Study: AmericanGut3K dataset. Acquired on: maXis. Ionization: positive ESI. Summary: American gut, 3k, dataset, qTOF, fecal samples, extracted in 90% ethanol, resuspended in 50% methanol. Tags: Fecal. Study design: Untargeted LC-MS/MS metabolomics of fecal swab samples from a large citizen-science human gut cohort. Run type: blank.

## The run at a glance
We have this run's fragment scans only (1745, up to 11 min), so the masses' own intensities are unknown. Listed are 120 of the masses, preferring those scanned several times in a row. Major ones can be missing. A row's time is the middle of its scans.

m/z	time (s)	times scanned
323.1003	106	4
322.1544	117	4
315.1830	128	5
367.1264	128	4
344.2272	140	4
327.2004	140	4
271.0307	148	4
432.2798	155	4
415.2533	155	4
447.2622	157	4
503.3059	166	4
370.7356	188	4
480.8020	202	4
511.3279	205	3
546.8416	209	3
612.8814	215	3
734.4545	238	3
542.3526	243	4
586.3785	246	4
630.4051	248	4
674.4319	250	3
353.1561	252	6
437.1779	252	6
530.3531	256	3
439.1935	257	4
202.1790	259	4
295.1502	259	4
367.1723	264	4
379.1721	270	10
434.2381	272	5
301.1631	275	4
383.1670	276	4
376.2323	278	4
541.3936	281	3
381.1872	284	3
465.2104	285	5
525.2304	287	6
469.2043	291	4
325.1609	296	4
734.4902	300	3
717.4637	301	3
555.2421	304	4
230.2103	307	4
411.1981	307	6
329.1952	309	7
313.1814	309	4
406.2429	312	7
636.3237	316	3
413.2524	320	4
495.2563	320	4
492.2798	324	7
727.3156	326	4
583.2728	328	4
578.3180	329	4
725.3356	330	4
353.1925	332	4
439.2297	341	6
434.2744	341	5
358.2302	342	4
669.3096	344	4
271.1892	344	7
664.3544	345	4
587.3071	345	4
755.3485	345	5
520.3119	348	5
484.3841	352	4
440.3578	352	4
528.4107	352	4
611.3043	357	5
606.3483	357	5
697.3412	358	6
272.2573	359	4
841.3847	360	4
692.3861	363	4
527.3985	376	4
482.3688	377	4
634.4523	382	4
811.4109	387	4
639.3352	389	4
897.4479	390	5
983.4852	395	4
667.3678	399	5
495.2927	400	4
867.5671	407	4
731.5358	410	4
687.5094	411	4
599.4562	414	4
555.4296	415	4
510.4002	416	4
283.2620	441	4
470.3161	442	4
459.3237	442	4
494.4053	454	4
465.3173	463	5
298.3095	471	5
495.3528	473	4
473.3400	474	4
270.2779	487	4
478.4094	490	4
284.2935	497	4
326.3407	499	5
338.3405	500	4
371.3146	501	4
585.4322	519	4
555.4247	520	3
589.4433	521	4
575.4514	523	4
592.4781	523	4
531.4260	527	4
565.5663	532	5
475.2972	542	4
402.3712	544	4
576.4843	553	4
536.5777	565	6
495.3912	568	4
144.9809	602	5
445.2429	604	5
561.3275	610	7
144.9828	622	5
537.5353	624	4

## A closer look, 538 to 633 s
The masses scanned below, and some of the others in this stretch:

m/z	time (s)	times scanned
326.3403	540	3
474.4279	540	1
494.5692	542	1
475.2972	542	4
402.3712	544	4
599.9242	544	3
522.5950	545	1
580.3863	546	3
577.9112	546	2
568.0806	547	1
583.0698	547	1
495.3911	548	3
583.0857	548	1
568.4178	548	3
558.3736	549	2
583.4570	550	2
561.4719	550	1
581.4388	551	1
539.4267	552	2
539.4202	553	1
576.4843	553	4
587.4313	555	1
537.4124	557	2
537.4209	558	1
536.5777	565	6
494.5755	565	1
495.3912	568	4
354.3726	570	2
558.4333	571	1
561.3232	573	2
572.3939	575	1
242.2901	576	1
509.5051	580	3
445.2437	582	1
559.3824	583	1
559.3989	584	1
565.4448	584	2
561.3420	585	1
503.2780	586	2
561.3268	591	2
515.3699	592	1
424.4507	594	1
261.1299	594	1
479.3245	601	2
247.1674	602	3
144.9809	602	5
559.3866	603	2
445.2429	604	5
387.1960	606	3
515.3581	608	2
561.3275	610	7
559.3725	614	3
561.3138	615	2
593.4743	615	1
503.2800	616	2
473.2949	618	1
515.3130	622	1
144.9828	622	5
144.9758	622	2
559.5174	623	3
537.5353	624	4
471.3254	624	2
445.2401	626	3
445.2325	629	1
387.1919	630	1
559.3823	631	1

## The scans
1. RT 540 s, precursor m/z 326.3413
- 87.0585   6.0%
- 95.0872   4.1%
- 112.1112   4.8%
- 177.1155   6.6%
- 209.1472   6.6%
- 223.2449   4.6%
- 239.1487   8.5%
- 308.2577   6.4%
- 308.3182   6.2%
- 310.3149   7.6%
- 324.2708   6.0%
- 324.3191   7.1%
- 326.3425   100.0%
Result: Ion formula probably C21H44NO+. A better scan would help confirm this.

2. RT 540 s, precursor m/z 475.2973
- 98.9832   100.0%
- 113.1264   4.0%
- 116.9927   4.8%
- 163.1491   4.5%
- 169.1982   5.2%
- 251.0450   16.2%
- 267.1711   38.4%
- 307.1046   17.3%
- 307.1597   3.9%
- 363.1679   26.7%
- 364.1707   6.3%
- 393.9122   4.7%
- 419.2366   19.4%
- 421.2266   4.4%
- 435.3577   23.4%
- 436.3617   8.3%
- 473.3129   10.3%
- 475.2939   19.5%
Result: Ion formula probably C28H44O4P+. A better scan would help confirm this. Confidence 0.88.
Possible structures for C28H43O4P [M+H]+ (probability): CC(C)(C)CC(C)(C)c1ccc(OP(=O)(O)Oc2ccc(C(C)(C)CC(C)(C)C)cc2)cc1 (12%) | bis(2,4-ditert-butylphenyl) hydrogen phosphate, CC(C)(C)c1ccc(OP(=O)(O)Oc2ccc(C(C)(C)C)cc2C(C)(C)C)c(C(C)(C)C)c1 (4%) | other (84%)
Annotated peaks: 475.2939: precursor | 267.1711: C12H28O4P+ | 251.0450: C12H12O4P+ | 98.9832: H4O4P+

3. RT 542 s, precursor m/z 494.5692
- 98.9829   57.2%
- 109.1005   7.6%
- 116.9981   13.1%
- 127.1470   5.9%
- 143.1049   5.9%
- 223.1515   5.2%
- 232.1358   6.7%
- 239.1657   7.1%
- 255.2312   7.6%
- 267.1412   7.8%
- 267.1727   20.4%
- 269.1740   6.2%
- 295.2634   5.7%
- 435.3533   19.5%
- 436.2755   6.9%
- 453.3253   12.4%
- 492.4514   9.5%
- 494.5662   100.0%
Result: Ion formula probably C34H72N+. A better scan would help confirm this. Some main peaks are unassigned, so the spectrum may be mixed.

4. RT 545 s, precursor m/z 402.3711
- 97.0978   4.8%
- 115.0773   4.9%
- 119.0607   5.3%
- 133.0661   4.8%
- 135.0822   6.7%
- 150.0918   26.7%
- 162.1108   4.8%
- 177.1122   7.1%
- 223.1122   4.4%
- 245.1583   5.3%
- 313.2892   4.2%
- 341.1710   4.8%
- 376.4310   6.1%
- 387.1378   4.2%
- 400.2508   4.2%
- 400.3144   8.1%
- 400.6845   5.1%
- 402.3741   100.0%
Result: Ion formula probably C27H48NO+. A better scan would help confirm this.

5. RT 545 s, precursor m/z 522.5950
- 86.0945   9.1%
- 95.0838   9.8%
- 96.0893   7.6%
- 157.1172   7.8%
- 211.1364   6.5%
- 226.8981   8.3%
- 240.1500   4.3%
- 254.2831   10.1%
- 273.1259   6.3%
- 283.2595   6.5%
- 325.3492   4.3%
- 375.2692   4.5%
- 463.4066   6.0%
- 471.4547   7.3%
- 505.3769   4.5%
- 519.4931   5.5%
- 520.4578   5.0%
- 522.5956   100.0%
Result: Ion formula probably C36H76N+. A better scan would help confirm this.

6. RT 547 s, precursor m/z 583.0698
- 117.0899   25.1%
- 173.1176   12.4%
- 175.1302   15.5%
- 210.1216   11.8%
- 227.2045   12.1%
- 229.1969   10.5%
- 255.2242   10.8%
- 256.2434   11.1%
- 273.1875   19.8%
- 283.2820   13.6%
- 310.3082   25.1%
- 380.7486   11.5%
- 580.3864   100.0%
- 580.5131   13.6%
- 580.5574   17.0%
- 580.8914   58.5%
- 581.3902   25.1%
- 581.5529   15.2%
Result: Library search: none. No confident formula. Fragments with one fitting formula: 173.1176 C9H17O3+.

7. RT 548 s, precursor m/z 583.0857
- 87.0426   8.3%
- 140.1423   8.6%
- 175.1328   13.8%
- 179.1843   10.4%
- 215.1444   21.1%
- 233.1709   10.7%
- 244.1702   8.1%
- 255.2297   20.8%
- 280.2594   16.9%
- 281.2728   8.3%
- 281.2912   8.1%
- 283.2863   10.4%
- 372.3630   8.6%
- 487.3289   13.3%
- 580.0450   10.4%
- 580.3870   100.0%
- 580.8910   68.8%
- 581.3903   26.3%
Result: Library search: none. No confident formula. Fragments with one fitting formula: 140.1423 C9H18N+.

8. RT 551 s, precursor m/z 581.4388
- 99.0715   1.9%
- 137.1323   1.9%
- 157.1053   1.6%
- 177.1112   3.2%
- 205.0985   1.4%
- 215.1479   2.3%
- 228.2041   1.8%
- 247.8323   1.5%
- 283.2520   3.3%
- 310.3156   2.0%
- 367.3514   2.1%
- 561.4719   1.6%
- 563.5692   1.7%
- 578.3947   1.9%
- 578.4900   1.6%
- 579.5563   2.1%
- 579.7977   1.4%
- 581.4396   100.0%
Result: Ion formula probably C32H62NaO7+. A better scan would help confirm this.

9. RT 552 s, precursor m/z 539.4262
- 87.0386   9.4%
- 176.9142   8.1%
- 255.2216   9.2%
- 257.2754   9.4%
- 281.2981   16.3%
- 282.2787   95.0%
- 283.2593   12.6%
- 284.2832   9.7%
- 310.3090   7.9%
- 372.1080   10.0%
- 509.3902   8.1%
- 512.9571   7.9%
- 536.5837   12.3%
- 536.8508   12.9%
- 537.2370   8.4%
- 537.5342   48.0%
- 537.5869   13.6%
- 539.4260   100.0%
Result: Ion formula probably C30H60NaO6+. This ion alone may not settle the call. Some main peaks are unassigned, so the spectrum may be mixed.

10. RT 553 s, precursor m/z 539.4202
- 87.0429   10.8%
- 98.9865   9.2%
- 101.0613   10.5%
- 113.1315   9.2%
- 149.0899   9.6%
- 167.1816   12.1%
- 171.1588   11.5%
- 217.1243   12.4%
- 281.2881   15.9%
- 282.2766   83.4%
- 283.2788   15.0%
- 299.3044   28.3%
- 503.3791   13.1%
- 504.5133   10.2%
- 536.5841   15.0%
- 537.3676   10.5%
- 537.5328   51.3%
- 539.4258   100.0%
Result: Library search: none. No confident formula. Fragments with one fitting formula: 113.1315 C8H17+, 87.0429 C4H7O2+.

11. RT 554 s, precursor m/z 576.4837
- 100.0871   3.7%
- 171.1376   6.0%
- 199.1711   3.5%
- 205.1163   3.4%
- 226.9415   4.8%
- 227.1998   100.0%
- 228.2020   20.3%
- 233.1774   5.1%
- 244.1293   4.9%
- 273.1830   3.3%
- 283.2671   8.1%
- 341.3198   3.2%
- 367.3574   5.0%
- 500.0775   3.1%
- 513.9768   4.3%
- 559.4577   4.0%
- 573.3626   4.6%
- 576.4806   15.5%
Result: Ion formula probably C32H66NO7+. A better scan would help confirm this. Confidence 0.77.
Annotated peaks: 576.4806: precursor | 367.3574: C24H47O2+ | 227.1998: C14H27O2+ | 171.1376: C10H19O2+

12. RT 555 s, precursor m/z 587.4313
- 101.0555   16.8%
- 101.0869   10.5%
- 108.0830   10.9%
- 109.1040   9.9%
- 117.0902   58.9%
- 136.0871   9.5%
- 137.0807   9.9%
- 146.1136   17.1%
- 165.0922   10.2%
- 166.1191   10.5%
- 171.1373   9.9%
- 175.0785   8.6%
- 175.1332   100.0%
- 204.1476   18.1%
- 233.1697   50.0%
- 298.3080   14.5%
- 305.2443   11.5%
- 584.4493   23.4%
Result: Ion formula probably C36H59O6+. A better scan would help confirm this.

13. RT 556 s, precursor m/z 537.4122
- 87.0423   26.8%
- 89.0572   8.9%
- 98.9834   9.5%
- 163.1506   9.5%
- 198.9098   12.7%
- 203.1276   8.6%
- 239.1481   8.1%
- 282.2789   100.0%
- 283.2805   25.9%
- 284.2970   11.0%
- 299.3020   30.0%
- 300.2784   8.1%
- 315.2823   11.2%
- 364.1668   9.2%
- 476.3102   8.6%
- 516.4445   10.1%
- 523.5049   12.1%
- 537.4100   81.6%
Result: Ion formula probably C30H58NaO6+. This ion alone may not settle the call.

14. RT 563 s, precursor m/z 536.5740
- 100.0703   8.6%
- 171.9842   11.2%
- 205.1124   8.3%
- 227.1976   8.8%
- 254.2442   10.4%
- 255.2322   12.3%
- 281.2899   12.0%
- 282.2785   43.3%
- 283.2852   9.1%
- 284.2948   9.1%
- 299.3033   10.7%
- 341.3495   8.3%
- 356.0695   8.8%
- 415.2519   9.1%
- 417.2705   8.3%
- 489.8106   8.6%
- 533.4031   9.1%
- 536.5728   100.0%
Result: Ion formula probably C36H74NO+. A better scan would help confirm this.

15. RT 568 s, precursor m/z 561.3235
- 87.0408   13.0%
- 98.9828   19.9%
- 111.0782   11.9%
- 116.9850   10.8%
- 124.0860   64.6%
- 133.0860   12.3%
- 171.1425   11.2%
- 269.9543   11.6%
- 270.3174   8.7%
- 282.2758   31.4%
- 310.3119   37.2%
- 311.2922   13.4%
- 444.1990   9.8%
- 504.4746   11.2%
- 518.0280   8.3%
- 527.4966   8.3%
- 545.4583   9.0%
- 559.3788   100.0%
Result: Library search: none. No confident formula. Fragments with one fitting formula: 124.0860 C6H10N3+.

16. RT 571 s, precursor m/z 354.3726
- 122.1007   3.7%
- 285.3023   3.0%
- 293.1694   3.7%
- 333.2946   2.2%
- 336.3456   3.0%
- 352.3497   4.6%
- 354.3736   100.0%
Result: Ion formula probably C23H48NO+. A better scan would help confirm this.

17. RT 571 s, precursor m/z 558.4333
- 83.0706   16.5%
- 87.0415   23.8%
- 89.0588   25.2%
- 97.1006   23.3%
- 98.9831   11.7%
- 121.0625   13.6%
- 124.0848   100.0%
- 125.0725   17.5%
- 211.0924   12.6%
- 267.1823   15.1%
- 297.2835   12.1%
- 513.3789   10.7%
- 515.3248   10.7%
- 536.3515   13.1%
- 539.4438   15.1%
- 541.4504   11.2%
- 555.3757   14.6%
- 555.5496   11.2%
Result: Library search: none. No confident formula. Fragments with one fitting formula: 97.1006 C7H13+, 89.0588 C4H9O2+.

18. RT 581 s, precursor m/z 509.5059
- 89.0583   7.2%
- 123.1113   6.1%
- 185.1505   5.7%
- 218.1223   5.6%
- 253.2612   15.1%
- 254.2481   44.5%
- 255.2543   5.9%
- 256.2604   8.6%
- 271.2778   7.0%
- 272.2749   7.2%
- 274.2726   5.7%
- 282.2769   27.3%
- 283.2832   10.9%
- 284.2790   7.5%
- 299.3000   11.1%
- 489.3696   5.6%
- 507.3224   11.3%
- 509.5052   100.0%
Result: Ion formula probably C32H65N2O2+. A better scan would help confirm this.

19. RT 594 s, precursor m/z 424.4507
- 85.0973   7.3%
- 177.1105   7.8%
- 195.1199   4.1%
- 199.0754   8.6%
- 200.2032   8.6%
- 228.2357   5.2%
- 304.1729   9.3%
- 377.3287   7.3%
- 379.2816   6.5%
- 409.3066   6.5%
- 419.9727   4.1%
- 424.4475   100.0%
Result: Ion formula probably C28H58NO+. A better scan would help confirm this.

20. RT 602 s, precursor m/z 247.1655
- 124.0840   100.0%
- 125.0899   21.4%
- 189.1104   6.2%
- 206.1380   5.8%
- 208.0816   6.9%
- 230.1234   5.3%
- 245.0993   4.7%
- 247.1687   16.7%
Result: Ion formula probably C12H19N6+. A better scan would help confirm this. Some main peaks are unassigned, so the spectrum may be mixed.

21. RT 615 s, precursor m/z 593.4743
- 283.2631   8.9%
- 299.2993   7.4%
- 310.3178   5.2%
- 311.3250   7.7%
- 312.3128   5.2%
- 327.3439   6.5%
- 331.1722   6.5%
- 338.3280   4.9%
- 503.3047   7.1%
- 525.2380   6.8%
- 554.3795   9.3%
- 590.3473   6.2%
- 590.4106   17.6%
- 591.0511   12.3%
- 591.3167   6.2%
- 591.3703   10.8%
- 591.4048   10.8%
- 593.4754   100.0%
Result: Ion formula probably C36H65O6+. A better scan would help confirm this.

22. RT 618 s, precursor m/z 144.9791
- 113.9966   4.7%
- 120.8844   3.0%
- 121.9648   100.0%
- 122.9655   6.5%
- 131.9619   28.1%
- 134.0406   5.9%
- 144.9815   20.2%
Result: Likely inorganic or metal-containing ion. A better scan would help confirm this. Confidence 0.72.

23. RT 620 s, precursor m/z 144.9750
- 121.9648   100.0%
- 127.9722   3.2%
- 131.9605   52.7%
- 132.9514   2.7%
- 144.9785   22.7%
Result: Likely inorganic or metal-containing ion. A better scan would help confirm this. Confidence 0.61.

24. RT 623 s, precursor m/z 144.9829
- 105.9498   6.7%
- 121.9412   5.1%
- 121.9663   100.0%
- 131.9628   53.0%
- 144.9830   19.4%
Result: Ion formula probably C5H2N2NaS+. A better scan would help confirm this. Some main peaks are unassigned, so the spectrum may be mixed.

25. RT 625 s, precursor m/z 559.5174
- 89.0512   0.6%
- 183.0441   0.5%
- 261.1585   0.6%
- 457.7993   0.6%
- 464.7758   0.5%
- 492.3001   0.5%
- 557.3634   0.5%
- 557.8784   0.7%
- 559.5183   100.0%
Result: Ion formula probably C34H68N2NaO2+. This ion alone may not settle the call.

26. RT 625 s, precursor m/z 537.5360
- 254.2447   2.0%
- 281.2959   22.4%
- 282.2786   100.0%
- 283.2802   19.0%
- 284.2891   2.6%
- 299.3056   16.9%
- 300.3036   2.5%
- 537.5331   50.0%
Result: [M+H]+ of C34H68N2O2; a weak lead is N-[2-(hexadecanoylamino)ethyl]hexadecanamide, CCCCCCCCCCCCCCCC(=O)NCCNC(=O)CCCCCCCCCCCCCCC or something close to it. Confidence 0.67. Class: Fatty Acyls.
Annotated peaks: 537.5331: precursor | 299.3056: C18H39N2O+ | 282.2786: C18H36NO+ | 281.2959: C18H37N2+

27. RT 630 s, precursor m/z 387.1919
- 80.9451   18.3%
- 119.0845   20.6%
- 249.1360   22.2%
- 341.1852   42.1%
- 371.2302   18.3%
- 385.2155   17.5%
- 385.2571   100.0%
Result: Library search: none. No confident formula. Neutral losses: CH2O2 to 341.1852. Fragments with one fitting formula: 119.0845 C9H11+.

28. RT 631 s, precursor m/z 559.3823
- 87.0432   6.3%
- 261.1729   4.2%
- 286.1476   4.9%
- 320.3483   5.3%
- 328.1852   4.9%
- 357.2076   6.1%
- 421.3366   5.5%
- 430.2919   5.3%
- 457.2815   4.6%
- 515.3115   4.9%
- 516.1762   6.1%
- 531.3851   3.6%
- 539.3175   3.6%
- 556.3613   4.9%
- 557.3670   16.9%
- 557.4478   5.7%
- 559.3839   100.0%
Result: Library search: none. No confident formula. Neutral losses: CO to 531.3851. Fragments with one fitting formula: 87.0432 C4H7O2+.

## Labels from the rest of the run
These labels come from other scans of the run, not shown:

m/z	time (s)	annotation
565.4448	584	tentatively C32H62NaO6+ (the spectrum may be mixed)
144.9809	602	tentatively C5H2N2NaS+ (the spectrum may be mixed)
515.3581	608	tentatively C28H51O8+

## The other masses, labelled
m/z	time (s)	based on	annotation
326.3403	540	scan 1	tentatively C21H44NO+
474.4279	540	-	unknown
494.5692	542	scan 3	tentatively C34H72N+ (the spectrum may be mixed)
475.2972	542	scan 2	tentatively C28H44O4P+
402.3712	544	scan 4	tentatively C27H48NO+
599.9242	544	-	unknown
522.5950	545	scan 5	tentatively C36H76N+
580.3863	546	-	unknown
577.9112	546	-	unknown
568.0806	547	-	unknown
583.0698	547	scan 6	unknown
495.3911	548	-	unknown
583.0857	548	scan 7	unknown
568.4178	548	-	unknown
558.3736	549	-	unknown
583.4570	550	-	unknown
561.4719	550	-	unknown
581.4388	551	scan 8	tentatively C32H62NaO7+
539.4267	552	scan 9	tentatively C30H60NaO6+ (the spectrum may be mixed)
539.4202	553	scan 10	unknown
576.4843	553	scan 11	tentatively C32H66NO7+
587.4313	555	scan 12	tentatively C36H59O6+
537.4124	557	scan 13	tentatively C30H58NaO6+
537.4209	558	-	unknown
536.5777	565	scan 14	tentatively C36H74NO+
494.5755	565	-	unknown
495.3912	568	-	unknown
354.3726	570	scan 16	tentatively C23H48NO+
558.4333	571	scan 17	unknown
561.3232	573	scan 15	unknown
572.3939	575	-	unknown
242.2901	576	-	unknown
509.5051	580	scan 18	tentatively C32H65N2O2+
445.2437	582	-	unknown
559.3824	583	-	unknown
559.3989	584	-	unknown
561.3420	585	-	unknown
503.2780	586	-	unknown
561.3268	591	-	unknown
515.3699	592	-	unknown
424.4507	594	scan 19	tentatively C28H58NO+
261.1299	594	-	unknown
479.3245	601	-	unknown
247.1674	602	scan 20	tentatively C12H19N6+ (the spectrum may be mixed)
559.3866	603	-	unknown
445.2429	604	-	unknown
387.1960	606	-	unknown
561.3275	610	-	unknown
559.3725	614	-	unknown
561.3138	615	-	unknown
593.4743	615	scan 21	tentatively C36H65O6+
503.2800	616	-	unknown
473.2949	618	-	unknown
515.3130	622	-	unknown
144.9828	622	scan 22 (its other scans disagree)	probably an inorganic or metal-containing ion
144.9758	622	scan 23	probably an inorganic or metal-containing ion
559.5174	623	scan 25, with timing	probably [M+Na]+ of the molecule that gives 537.5353 (tentatively N-[2-(hexadecanoylamino)ethyl]hexadecanamide or an isomer), usually a lab contaminant
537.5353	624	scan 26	tentatively N-[2-(hexadecanoylamino)ethyl]hexadecanamide or an isomer, C34H68N2O2 [M+H]+, usually a lab contaminant
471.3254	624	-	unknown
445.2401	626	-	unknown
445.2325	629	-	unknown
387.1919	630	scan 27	unknown
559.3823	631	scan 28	unknown

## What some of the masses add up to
- At 624 s, 2 masses probably come from one molecule, tentatively N-[2-(hexadecanoylamino)ethyl]hexadecanamide or an isomer (C34H68N2O2), usually a lab contaminant: 537.5353 [M+H]+ and 559.5174 [M+Na]+.